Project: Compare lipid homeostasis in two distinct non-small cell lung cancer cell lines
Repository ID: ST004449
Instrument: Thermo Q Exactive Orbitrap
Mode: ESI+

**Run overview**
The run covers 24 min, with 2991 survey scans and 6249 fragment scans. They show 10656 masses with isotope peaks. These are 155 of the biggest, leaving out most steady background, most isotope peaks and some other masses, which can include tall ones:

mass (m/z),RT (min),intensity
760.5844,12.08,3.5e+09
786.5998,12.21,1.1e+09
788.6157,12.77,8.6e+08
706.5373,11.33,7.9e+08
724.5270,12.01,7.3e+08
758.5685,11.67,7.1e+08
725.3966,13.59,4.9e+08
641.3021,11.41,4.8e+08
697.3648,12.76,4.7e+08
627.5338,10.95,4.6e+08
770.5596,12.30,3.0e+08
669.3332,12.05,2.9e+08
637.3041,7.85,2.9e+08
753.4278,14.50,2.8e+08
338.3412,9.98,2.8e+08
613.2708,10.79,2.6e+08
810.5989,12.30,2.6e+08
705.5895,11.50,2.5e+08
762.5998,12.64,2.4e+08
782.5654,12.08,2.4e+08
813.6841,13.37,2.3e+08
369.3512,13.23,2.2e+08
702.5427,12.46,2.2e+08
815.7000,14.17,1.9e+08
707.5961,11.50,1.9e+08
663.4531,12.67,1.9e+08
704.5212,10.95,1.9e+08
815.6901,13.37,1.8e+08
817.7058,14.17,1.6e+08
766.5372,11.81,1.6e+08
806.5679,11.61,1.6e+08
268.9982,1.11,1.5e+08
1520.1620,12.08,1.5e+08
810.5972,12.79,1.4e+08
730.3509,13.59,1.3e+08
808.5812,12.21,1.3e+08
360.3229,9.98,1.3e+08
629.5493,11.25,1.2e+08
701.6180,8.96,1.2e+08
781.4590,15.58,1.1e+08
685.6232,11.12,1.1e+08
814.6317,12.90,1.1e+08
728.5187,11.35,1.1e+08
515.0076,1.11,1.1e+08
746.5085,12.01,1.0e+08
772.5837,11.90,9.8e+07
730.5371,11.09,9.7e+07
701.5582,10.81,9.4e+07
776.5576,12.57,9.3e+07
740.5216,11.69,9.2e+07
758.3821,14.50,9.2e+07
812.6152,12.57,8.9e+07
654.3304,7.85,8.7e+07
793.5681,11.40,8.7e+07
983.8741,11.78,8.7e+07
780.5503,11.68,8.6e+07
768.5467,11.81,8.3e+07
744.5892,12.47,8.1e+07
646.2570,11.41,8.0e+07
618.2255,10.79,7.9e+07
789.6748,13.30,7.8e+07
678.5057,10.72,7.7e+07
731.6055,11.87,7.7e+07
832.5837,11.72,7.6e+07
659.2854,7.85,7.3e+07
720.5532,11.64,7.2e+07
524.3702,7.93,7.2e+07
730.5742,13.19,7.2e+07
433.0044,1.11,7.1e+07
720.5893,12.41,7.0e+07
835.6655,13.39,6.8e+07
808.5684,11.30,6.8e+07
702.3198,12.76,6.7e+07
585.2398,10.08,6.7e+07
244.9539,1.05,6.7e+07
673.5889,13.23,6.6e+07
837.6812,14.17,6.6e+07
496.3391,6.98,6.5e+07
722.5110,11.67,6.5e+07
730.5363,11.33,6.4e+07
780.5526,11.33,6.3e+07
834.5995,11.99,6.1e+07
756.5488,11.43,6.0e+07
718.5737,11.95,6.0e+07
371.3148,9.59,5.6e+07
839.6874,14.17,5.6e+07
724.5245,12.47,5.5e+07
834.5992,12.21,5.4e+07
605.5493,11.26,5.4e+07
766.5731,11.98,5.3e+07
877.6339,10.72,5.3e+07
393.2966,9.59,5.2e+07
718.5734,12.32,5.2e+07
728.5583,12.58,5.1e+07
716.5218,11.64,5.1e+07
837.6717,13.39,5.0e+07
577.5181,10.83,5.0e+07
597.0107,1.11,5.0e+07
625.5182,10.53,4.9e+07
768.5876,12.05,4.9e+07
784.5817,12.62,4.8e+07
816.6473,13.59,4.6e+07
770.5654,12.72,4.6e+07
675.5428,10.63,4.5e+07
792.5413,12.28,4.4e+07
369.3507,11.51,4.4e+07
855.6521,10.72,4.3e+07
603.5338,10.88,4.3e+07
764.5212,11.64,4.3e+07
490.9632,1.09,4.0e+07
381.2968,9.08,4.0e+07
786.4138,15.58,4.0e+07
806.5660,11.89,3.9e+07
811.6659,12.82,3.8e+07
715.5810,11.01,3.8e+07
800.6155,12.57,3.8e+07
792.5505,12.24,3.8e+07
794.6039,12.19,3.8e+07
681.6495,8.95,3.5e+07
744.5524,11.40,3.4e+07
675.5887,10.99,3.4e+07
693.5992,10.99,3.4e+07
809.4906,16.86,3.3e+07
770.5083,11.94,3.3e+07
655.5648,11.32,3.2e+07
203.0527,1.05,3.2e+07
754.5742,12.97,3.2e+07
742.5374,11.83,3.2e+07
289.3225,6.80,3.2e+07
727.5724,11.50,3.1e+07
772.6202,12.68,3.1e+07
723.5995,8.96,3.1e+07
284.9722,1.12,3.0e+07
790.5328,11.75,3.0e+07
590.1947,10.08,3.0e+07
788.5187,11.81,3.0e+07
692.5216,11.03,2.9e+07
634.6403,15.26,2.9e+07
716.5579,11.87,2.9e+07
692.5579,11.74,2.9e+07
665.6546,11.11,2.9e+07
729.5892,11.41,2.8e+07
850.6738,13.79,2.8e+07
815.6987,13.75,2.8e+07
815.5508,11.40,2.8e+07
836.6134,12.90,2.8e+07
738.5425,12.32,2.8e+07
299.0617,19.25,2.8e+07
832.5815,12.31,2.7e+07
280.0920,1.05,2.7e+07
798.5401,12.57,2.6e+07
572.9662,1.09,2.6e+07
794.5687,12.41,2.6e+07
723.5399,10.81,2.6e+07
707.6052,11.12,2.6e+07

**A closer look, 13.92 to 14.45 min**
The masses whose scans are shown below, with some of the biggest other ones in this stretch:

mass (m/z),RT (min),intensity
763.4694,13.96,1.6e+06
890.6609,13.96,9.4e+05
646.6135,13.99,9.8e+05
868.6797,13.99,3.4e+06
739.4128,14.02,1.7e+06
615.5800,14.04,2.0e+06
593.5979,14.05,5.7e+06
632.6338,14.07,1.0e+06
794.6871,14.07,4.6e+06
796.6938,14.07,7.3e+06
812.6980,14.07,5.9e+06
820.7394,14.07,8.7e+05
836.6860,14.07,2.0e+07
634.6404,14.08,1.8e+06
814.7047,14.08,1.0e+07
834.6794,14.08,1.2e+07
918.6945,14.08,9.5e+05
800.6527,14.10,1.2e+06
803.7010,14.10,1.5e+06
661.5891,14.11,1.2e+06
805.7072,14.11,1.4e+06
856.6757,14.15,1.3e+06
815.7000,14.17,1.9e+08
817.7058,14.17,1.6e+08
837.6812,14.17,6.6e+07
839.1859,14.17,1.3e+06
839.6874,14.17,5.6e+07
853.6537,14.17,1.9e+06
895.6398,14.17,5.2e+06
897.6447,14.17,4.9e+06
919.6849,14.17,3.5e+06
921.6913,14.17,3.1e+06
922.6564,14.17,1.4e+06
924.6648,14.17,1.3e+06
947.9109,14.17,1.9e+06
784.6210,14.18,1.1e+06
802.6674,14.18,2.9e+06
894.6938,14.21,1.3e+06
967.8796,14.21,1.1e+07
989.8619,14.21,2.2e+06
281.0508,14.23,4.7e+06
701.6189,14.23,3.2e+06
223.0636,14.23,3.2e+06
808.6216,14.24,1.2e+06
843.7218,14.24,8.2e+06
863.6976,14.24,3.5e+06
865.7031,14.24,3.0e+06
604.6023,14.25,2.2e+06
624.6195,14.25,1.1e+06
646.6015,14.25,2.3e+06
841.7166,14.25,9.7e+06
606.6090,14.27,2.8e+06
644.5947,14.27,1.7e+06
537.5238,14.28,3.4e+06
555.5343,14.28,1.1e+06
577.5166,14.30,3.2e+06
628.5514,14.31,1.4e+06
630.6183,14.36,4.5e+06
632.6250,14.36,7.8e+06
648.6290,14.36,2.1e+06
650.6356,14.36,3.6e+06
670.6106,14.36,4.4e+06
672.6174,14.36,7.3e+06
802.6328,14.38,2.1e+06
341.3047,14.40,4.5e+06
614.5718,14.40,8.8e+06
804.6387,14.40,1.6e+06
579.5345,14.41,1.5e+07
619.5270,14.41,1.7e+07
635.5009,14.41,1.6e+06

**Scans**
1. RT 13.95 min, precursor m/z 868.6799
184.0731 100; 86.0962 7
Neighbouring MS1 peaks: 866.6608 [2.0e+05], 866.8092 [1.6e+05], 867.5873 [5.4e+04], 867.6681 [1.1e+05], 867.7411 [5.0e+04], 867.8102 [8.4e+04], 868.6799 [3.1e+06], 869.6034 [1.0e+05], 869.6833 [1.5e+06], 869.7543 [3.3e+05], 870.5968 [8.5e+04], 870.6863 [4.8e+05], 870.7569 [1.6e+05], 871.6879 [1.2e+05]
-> Lipid: PC 42:3 (C50H94NO8P, [M+H]+). Sum composition; the individual chains are not resolved.
Fragment ions:
- m/z 86.0962 C5H12N+
- m/z 184.0731 C5H15NO4P+

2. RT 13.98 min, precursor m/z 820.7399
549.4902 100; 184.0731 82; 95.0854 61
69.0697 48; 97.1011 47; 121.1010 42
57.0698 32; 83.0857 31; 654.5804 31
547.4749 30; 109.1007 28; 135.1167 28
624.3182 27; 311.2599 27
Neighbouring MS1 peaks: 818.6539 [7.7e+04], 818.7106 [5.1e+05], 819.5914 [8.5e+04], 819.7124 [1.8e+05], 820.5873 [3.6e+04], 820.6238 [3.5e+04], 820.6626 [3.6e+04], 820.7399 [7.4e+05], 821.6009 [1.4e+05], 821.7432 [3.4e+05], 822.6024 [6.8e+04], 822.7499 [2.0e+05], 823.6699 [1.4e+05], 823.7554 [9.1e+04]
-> Level 4: C51H98NO6+.
Fragment ions:
- m/z 57.0698 C4H9+
- m/z 69.0697 C5H9+
- m/z 83.0857 C6H11+
- m/z 95.0854 C7H11+
- m/z 97.1011 C7H13+
- m/z 109.1007 C8H13+
- m/z 121.1010 C9H13+
- m/z 135.1167 C10H15+
- m/z 311.2599 C22H33N+•

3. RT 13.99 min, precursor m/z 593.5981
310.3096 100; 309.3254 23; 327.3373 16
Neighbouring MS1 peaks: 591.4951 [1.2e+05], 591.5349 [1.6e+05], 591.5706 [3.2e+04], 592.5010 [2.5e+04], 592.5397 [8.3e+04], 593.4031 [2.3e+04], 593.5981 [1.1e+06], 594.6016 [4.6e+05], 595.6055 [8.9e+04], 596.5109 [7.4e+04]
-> [M+H]+ of C38H76N2O2; probably CCCCCCCCCCCCCCCCCC(=O)NCCNC(=O)CCCCCCCCCCCCCCCCC or a near isomer. Class: Fatty Acyls.
Fragment ions:
- m/z 309.3254 C20H41N2+
- m/z 310.3096 C20H40NO+
- m/z 327.3373 C20H43N2O+

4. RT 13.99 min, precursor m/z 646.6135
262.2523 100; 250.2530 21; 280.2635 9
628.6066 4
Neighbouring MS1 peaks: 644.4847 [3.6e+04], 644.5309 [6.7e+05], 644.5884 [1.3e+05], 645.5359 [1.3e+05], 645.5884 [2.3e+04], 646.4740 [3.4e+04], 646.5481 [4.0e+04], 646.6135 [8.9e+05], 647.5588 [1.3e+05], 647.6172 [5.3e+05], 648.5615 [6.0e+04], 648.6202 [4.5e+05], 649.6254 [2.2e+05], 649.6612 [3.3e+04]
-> Ion C42H80NO3+, likely [M+H]+ of C42H79NO3; structure open. Class: Fatty Acyls.
Fragment ions:
- m/z 250.2530 C17H32N+
- m/z 262.2523 C18H32N+
- m/z 280.2635 C18H34NO+

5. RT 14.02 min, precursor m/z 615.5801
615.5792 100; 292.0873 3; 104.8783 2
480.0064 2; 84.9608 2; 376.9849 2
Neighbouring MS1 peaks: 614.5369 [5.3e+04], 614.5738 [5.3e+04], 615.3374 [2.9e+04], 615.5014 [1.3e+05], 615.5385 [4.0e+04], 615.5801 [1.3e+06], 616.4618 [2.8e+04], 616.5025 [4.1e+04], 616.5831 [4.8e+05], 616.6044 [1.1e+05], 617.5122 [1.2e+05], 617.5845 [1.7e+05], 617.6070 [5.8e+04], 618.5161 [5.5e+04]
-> Comes out with scan 3, and together they fit one molecule, C38H76N2O2, as [M+H]+ there and [M+Na]+ here. So this ion is probably C38H76N2NaO2+.

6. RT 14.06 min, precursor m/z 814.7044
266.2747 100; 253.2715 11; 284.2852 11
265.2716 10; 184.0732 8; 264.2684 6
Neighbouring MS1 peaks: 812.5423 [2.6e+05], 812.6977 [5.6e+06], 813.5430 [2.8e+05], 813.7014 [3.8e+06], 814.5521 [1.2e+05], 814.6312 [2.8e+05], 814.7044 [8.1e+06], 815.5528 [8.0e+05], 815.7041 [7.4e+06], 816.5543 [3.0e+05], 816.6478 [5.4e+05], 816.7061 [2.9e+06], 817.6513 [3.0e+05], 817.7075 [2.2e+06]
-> Tentative composition C48H94NO8+. The selected precursor is its M+2 isotope peak.

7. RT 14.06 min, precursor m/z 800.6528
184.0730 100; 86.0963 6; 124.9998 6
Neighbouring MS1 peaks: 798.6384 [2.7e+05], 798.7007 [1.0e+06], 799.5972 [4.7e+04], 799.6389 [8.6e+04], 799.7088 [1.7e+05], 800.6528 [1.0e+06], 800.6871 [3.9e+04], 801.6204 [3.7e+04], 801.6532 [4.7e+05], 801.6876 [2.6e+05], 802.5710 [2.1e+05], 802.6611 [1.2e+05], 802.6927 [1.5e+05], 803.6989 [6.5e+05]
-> Level 3: PC O-38:2 | C46H90NO7P | [M+H]+. Only the total of carbons and double bonds is known.
Fragment ions:
- m/z 86.0963 C5H12N+
- m/z 124.9998 C2H6O4P+
- m/z 184.0730 C5H15NO4P+

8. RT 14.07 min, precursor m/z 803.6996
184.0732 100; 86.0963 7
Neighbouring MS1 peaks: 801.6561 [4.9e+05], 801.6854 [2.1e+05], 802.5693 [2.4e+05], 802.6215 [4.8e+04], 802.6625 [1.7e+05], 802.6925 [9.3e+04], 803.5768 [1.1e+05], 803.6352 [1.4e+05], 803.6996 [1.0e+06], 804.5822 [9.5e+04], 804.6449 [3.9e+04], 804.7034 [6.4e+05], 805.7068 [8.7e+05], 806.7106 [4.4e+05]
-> Lipid: SM 41:0;O2 (C46H95N2O6P, [M+H]+).
Fragment ions:
- m/z 86.0963 C5H12N+
- m/z 184.0732 C5H15NO4P+

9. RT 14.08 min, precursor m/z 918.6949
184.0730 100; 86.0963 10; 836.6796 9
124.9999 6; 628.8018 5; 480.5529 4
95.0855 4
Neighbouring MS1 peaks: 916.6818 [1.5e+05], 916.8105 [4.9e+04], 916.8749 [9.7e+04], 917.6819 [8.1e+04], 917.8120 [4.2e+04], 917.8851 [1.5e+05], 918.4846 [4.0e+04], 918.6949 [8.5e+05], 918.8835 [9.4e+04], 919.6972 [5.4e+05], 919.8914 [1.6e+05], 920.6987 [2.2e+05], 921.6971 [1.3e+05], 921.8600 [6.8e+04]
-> phosphatidylcholine; PC 46:6; C54H96NO8P; [M+H]+. Sum composition; the individual chains are not resolved.
Fragment ions:
- m/z 86.0963 C5H12N+
- m/z 95.0855 C7H11+
- m/z 124.9999 C2H6O4P+
- m/z 184.0730 C5H15NO4P+

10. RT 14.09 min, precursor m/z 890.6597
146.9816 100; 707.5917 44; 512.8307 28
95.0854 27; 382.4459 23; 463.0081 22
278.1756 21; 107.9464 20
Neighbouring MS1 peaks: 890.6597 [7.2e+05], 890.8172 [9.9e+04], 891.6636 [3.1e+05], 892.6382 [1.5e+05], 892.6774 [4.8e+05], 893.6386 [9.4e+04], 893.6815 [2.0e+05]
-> Elutes with scan 1, and the two masses fit one molecule, C50H94NO8P, as [M+H]+ there and [M+Na]+ here. Probably PC 42:3, C50H94NO8P, as [M+Na]+. Another ion of the same compound would help confirm this.
Fragment ions:
- m/z 95.0854 C7H11+
- m/z 146.9816 C2H5NaO4P+
- m/z 278.1756 C16H24NO3+

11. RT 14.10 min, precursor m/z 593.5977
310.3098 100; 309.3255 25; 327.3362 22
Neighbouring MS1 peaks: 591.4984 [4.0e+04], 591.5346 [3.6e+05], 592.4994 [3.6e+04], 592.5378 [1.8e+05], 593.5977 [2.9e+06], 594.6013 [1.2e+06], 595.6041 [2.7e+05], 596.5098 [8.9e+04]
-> [M+H]+ of C38H76N2O2; probably CCCCCCCCCCCCCCCCCC(=O)NCCNC(=O)CCCCCCCCCCCCCCCCC or a near isomer. Class: Fatty Acyls.
Fragment ions:
- m/z 309.3255 C20H41N2+
- m/z 310.3098 C20H40NO+
- m/z 327.3362 C20H43N2O+

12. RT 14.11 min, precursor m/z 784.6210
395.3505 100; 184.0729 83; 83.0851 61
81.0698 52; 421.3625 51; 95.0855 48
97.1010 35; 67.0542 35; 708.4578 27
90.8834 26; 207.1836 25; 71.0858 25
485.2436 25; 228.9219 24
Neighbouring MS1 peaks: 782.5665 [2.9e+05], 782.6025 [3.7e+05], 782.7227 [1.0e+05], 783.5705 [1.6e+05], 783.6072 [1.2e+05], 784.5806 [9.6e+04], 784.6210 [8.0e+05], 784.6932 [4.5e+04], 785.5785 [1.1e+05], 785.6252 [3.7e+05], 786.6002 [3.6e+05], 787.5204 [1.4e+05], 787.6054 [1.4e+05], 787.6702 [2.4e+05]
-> Tentative composition C45H87NO7P+.
Fragment ions:
- m/z 67.0542 C5H7+
- m/z 71.0858 C5H11+
- m/z 81.0698 C6H9+
- m/z 83.0851 C6H11+
- m/z 95.0855 C7H11+
- m/z 97.1010 C7H13+
- m/z 184.0729 C5H15NO4P+
- m/z 395.3505 C25H47O3+

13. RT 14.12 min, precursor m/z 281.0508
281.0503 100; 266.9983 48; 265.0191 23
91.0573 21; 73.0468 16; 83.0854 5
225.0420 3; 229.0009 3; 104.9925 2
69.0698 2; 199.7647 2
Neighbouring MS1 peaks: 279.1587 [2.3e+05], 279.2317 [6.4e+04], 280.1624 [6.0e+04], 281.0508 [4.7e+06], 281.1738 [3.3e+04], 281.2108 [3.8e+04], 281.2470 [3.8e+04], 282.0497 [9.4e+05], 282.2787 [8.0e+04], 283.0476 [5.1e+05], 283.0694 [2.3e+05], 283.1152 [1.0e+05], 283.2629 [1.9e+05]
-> Likely siloxane background ion.

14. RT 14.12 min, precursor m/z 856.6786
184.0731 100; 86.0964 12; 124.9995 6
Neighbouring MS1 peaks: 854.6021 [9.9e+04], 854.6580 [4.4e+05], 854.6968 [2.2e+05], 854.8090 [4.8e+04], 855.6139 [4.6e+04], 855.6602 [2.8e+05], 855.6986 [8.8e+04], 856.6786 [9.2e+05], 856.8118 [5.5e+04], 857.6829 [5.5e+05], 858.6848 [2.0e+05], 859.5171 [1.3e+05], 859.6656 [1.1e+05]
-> Composition C49H95NO8P+; not identified further. Class: Glycerophospholipids.
Fragment ions:
- m/z 86.0964 C5H12N+
- m/z 124.9995 C2H6O4P+
- m/z 184.0731 C5H15NO4P+

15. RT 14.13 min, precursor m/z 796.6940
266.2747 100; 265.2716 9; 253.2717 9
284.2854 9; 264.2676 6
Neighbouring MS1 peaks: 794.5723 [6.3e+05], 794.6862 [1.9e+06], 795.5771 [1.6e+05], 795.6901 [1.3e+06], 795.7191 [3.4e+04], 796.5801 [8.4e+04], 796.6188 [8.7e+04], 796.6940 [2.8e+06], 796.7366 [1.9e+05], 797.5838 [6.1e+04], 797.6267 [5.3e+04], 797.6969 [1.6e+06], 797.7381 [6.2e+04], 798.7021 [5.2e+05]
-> Tentative composition C48H92NO7+. The selected precursor is its M+2 isotope peak.

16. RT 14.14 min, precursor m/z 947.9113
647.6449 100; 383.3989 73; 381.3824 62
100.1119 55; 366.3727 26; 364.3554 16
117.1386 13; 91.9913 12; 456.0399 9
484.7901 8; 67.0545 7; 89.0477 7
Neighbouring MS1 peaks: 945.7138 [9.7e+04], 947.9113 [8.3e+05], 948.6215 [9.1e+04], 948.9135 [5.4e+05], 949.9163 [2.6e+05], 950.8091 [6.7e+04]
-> Fragments with one fitting formula: 117.1386 C6H17N2+, 100.1119 C6H14N+, 67.0545 C5H7+. Formula: undetermined. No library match.

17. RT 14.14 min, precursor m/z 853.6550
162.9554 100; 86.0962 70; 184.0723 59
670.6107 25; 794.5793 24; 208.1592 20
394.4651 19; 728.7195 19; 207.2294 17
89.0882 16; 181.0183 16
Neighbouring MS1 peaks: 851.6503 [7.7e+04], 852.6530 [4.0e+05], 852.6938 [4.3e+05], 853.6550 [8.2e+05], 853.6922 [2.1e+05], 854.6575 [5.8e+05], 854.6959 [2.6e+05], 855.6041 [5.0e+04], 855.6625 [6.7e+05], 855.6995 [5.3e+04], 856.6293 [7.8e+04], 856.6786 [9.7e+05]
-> Probably SM 42:1;O2, C47H95N2O6P, as [M+K]+. Another ion of the same compound would help confirm this.
Fragment ions:
- m/z 86.0962 C5H12N+
- m/z 162.9554 C2H5KO4P+
- m/z 670.6107 C44H80NO3+
- m/z 794.5793 C44H86KNO6P+ loss of C3H9N

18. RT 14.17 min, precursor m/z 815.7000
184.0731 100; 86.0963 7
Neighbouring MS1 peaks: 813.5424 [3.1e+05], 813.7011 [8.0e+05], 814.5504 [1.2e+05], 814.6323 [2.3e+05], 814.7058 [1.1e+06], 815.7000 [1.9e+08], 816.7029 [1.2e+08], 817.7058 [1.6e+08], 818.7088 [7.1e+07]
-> Comes out with scan 17, and the two masses fit one molecule, C47H95N2O6P, as [M+K]+ there and [M+H]+ here. [M+H]+ of SM 42:1;O2, C47H95N2O6P.
Fragment ions:
- m/z 86.0963 C5H12N+
- m/z 184.0731 C5H15NO4P+

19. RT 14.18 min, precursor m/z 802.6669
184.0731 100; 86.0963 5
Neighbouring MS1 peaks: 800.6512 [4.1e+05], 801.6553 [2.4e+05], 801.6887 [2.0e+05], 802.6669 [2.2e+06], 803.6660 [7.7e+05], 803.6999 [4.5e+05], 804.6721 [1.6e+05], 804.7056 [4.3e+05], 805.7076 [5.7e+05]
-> Level 3: PC O-38:1 | C46H92NO7P | [M+H]+.
Fragment ions:
- m/z 86.0963 C5H12N+
- m/z 184.0731 C5H15NO4P+

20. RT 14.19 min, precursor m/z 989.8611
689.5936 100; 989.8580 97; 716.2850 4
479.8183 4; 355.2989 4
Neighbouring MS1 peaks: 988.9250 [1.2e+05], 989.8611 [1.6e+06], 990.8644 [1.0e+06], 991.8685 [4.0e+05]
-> Tentative composition C57H118N2O8P+.
Fragment ions:
- m/z 355.2989 C25H39O+
- m/z 989.8580 C57H118N2O8P+ precursor

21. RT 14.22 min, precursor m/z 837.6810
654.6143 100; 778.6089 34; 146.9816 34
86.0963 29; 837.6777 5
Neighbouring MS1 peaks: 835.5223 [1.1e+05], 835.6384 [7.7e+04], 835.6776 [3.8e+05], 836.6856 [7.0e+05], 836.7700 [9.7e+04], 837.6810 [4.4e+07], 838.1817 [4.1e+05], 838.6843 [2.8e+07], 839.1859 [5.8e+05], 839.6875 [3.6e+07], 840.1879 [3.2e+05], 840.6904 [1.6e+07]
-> Appears at about the same time as scan 17, and the two masses fit one molecule, C47H95N2O6P, as [M+K]+ there and [M+Na]+ here. Probably SM 42:1;O2, C47H95N2O6P, as [M+Na]+.
Fragment ions:
- m/z 86.0963 C5H12N+
- m/z 146.9816 C2H5NaO4P+
- m/z 654.6143 C42H81NNaO2+
- m/z 778.6089 C44H86NNaO6P+ loss of C3H9N
- m/z 837.6777 C47H95N2NaO6P+ precursor

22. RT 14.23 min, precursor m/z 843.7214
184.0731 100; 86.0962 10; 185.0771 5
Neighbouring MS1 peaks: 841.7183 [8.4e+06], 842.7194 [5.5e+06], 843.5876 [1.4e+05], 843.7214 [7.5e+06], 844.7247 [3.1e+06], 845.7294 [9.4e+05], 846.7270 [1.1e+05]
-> Probably SM 44:2;O2, C49H97N2O6P, as [M+H]+. The selected precursor is its M+2 isotope peak.

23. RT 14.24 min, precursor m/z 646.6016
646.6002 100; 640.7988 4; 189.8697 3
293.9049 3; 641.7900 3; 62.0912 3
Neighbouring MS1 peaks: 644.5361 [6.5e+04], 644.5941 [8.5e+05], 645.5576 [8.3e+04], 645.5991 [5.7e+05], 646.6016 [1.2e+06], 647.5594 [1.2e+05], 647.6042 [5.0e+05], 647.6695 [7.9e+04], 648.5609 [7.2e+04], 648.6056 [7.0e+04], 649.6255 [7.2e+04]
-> Likely inorganic or metal-containing ion.

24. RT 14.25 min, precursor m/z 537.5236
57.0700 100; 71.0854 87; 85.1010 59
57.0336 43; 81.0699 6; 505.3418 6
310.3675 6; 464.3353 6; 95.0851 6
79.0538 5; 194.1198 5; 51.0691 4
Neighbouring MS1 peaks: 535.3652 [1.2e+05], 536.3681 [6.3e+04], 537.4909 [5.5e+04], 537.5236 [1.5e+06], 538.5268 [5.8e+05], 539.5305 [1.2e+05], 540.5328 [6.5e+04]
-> Tentative composition C35H69O3+.
Fragment ions:
- m/z 57.0336 C3H5O+
- m/z 57.0700 C4H9+
- m/z 71.0854 C5H11+
- m/z 79.0538 C6H7+
- m/z 81.0699 C6H9+
- m/z 85.1010 C6H13+
- m/z 95.0851 C7H11+

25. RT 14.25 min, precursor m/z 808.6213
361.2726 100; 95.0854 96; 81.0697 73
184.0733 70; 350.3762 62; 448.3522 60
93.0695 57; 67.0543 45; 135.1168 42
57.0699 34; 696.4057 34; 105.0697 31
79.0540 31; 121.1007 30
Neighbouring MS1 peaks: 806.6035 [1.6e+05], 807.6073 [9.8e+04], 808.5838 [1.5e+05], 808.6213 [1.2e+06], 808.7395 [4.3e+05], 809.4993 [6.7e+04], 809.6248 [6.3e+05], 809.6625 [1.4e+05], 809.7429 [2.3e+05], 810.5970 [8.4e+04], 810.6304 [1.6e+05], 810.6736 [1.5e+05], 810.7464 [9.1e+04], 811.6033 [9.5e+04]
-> Composition C47H87NO7P+; not identified further. Class: Glycerophospholipids.
Fragment ions:
- m/z 57.0699 C4H9+
- m/z 67.0543 C5H7+
- m/z 79.0540 C6H7+
- m/z 81.0697 C6H9+
- m/z 93.0695 C7H9+
- m/z 95.0854 C7H11+
- m/z 105.0697 C8H9+
- m/z 121.1007 C9H13+
- m/z 135.1168 C10H15+
- m/z 184.0733 C5H15NO4P+
- m/z 350.3762 C24H48N+
- m/z 361.2726 C23H37O3+
- m/z 448.3522 C28H48O4+•

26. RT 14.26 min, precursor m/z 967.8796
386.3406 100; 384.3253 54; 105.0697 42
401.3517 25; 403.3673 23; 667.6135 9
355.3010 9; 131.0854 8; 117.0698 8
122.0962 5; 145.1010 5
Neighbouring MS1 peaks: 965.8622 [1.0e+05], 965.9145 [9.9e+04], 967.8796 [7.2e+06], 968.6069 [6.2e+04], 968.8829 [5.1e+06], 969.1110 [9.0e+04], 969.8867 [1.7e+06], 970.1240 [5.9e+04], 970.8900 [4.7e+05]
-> Fragments with one fitting formula: 131.0854 C10H11+, 122.0962 C8H12N+, 117.0698 C9H9+, 105.0697 C8H9+. Formula: undetermined. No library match.

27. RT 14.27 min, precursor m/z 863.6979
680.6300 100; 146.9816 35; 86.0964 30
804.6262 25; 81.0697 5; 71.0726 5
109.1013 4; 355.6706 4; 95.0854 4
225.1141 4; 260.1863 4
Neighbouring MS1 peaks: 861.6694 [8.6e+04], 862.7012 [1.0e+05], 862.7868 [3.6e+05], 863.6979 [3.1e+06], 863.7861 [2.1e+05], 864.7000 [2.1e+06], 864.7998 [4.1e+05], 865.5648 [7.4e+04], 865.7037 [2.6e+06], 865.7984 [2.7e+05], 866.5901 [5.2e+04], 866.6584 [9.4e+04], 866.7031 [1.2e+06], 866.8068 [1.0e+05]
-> Ion C49H97N2NaO6P+, likely [M+Na]+ of C49H97N2O6P; structure open. Class: Sphingolipids.
Fragment ions:
- m/z 81.0697 C6H9+
- m/z 86.0964 C5H12N+
- m/z 95.0854 C7H11+
- m/z 109.1013 C8H13+
- m/z 146.9816 C2H5NaO4P+
- m/z 680.6300 C44H83NNaO2+

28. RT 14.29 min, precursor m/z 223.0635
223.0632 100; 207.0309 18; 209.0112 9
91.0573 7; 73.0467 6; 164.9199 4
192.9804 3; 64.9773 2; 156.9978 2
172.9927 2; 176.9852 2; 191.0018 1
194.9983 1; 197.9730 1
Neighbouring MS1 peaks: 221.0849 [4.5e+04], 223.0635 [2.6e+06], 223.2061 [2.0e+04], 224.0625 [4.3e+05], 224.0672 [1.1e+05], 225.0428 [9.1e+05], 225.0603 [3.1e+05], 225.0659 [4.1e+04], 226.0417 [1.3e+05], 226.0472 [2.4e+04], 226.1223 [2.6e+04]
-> Likely siloxane background ion.

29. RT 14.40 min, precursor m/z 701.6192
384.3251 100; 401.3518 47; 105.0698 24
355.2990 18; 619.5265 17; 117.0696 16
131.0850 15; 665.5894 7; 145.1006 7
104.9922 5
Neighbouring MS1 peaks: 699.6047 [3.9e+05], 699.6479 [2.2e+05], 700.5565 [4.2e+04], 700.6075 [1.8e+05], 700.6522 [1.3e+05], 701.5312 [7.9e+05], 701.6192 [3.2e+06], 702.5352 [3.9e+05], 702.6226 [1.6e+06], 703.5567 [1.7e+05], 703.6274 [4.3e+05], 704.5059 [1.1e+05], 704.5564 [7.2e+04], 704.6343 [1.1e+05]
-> Tentative composition C44H81N2O4+.
Fragment ions:
- m/z 105.0698 C8H9+
- m/z 117.0696 C9H9+
- m/z 131.0850 C10H11+
- m/z 145.1006 C11H13+
- m/z 355.2990 C25H39O+
- m/z 384.3251 C26H42NO+
- m/z 401.3518 C26H45N2O+
Possible structures for C44H80N2O4 [M+H]+ (probability):
- CCCCCCC(O)CCCCCCCCCCC(=O)NCc1cccc(CNC(=O)CCCCCCCCCCC(O)CCCCCC)c1 (47%)
- none of these (53%)

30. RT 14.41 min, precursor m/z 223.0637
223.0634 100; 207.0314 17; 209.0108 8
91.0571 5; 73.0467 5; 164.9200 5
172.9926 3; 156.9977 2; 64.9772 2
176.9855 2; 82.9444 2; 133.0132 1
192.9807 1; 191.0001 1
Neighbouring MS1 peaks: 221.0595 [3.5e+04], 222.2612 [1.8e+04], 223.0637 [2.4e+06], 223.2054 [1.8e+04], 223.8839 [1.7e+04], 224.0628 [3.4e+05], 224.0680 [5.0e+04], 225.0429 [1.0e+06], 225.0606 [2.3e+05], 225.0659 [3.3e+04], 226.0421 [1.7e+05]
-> Likely siloxane background ion.

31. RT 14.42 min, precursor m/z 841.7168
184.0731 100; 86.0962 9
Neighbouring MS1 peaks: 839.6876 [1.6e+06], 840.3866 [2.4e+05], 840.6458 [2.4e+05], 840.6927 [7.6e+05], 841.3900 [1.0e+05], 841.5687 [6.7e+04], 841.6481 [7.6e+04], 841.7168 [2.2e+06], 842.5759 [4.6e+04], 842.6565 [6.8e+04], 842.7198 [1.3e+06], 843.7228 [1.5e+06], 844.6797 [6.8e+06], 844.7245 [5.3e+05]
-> Comes out with scan 27, and together they fit one molecule, C49H97N2O6P, as [M+Na]+ there and [M+H]+ here. [M+H]+ of SM 44:2;O2, C49H97N2O6P.
Fragment ions:
- m/z 86.0962 C5H12N+
- m/z 184.0731 C5H15NO4P+

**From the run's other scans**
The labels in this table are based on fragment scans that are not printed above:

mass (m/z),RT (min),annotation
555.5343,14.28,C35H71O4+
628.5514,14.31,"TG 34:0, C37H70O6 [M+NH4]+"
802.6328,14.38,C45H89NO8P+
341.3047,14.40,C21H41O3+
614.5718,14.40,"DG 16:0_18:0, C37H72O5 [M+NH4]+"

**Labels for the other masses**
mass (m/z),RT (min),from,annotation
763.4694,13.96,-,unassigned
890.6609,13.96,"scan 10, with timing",probably [M+Na]+ of the molecule that gives 868.6797 (PC 42:3)
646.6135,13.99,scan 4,probably C42H79NO3 [M+H]+
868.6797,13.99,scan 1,"PC 42:3, C50H94NO8P [M+H]+"
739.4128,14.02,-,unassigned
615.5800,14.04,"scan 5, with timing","probably [M+Na]+ of the molecule that gives 593.5979 (C38H76N2O2), usually a lab contaminant"
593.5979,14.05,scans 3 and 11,"likely CCCCCCCCCCCCCCCCCC(=O)NCCNC(=O)CCCCCCCCCCCCCCCCC or an isomer, C38H76N2O2 [M+H]+, usually a lab contaminant"
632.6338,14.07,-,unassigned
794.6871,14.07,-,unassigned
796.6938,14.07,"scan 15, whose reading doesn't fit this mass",unassigned
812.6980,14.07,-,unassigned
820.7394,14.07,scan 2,C51H98NO6+
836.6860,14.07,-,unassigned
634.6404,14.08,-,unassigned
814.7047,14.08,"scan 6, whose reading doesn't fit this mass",unassigned
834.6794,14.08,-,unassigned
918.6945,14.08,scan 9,"PC 46:6, C54H96NO8P [M+H]+"
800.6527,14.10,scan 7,"PC O-38:2, C46H90NO7P [M+H]+"
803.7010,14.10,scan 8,"SM 41:0;O2, C46H95N2O6P [M+H]+"
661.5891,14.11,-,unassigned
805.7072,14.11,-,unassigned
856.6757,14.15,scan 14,C49H95NO8P+
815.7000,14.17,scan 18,"SM 42:1;O2, C47H95N2O6P [M+H]+"
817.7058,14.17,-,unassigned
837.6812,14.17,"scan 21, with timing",probably [M+Na]+ of the molecule that gives 815.7000 (SM 42:1;O2)
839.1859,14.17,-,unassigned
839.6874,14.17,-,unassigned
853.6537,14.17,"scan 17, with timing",probably [M+K]+ of the molecule that gives 815.7000 (SM 42:1;O2)
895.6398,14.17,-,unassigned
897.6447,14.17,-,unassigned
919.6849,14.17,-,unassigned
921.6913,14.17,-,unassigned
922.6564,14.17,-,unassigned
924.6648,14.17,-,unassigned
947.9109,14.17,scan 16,unassigned
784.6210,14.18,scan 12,tentatively C45H87NO7P+
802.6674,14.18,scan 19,"PC O-38:1, C46H92NO7P [M+H]+"
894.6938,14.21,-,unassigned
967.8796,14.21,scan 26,unassigned
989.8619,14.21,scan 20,tentatively C57H118N2O8P+
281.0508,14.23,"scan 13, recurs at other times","probably a siloxane background ion (perhaps background, or a peak's tail)"
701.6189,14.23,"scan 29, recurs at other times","tentatively C44H81N2O4+ (perhaps background, or a peak's tail)"
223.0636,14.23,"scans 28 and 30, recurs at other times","probably a siloxane background ion (perhaps background, or a peak's tail)"
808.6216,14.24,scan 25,C47H87NO7P+
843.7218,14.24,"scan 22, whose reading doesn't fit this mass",unassigned
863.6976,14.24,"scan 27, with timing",probably [M+Na]+ of the molecule that gives 841.7166 (SM 44:2;O2)
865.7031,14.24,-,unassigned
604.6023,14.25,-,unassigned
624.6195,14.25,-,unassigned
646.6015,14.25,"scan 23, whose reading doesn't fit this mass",unassigned
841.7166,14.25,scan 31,"SM 44:2;O2, C49H97N2O6P [M+H]+"
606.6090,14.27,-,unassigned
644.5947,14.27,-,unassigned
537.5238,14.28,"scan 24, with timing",probably [M+H-H2O]+ of the molecule that gives 555.5343 (C35H70O4)
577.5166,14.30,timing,probably [M+Na]+ of the molecule that gives 555.5343 (C35H70O4)
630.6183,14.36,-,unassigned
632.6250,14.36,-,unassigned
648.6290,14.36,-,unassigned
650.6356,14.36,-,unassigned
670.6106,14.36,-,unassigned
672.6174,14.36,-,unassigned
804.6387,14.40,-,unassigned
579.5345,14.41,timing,probably [M+H-H2O]+ of the molecule that gives 614.5718 (DG 16:0_18:0)
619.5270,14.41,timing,probably [M+Na]+ of the molecule that gives 614.5718 (DG 16:0_18:0)
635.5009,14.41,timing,probably [M+K]+ of the molecule that gives 614.5718 (DG 16:0_18:0)

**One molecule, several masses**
- At 13.99 min, 2 masses probably come from one molecule, PC 42:3 (C50H94NO8P): 868.6797 [M+H]+ and 890.6609 [M+Na]+.
- At 14.05 min, 2 masses probably come from one molecule, likely CCCCCCCCCCCCCCCCCC(=O)NCCNC(=O)CCCCCCCCCCCCCCCCC or an isomer (C38H76N2O2), usually a lab contaminant: 593.5979 [M+H]+ and 615.5800 [M+Na]+.
- At 14.17 min, 3 masses probably come from one molecule, SM 42:1;O2 (C47H95N2O6P): 815.7000 [M+H]+, 837.6812 [M+Na]+ and 853.6537 [M+K]+.
- At 14.25 min, 2 masses probably come from one molecule, SM 44:2;O2 (C49H97N2O6P): 841.7166 [M+H]+ and 863.6976 [M+Na]+.
- At 14.28 min, 3 masses probably come from one molecule, C35H70O4: 555.5343 [M+H]+, 577.5166 [M+Na]+ and 537.5238 [M+H-H2O]+.
- At 14.40 min, 4 masses probably come from one molecule, DG 16:0_18:0 (C37H72O5): 614.5718 [M+NH4]+, 619.5270 [M+Na]+, 635.5009 [M+K]+ and 579.5345 [M+H-H2O]+.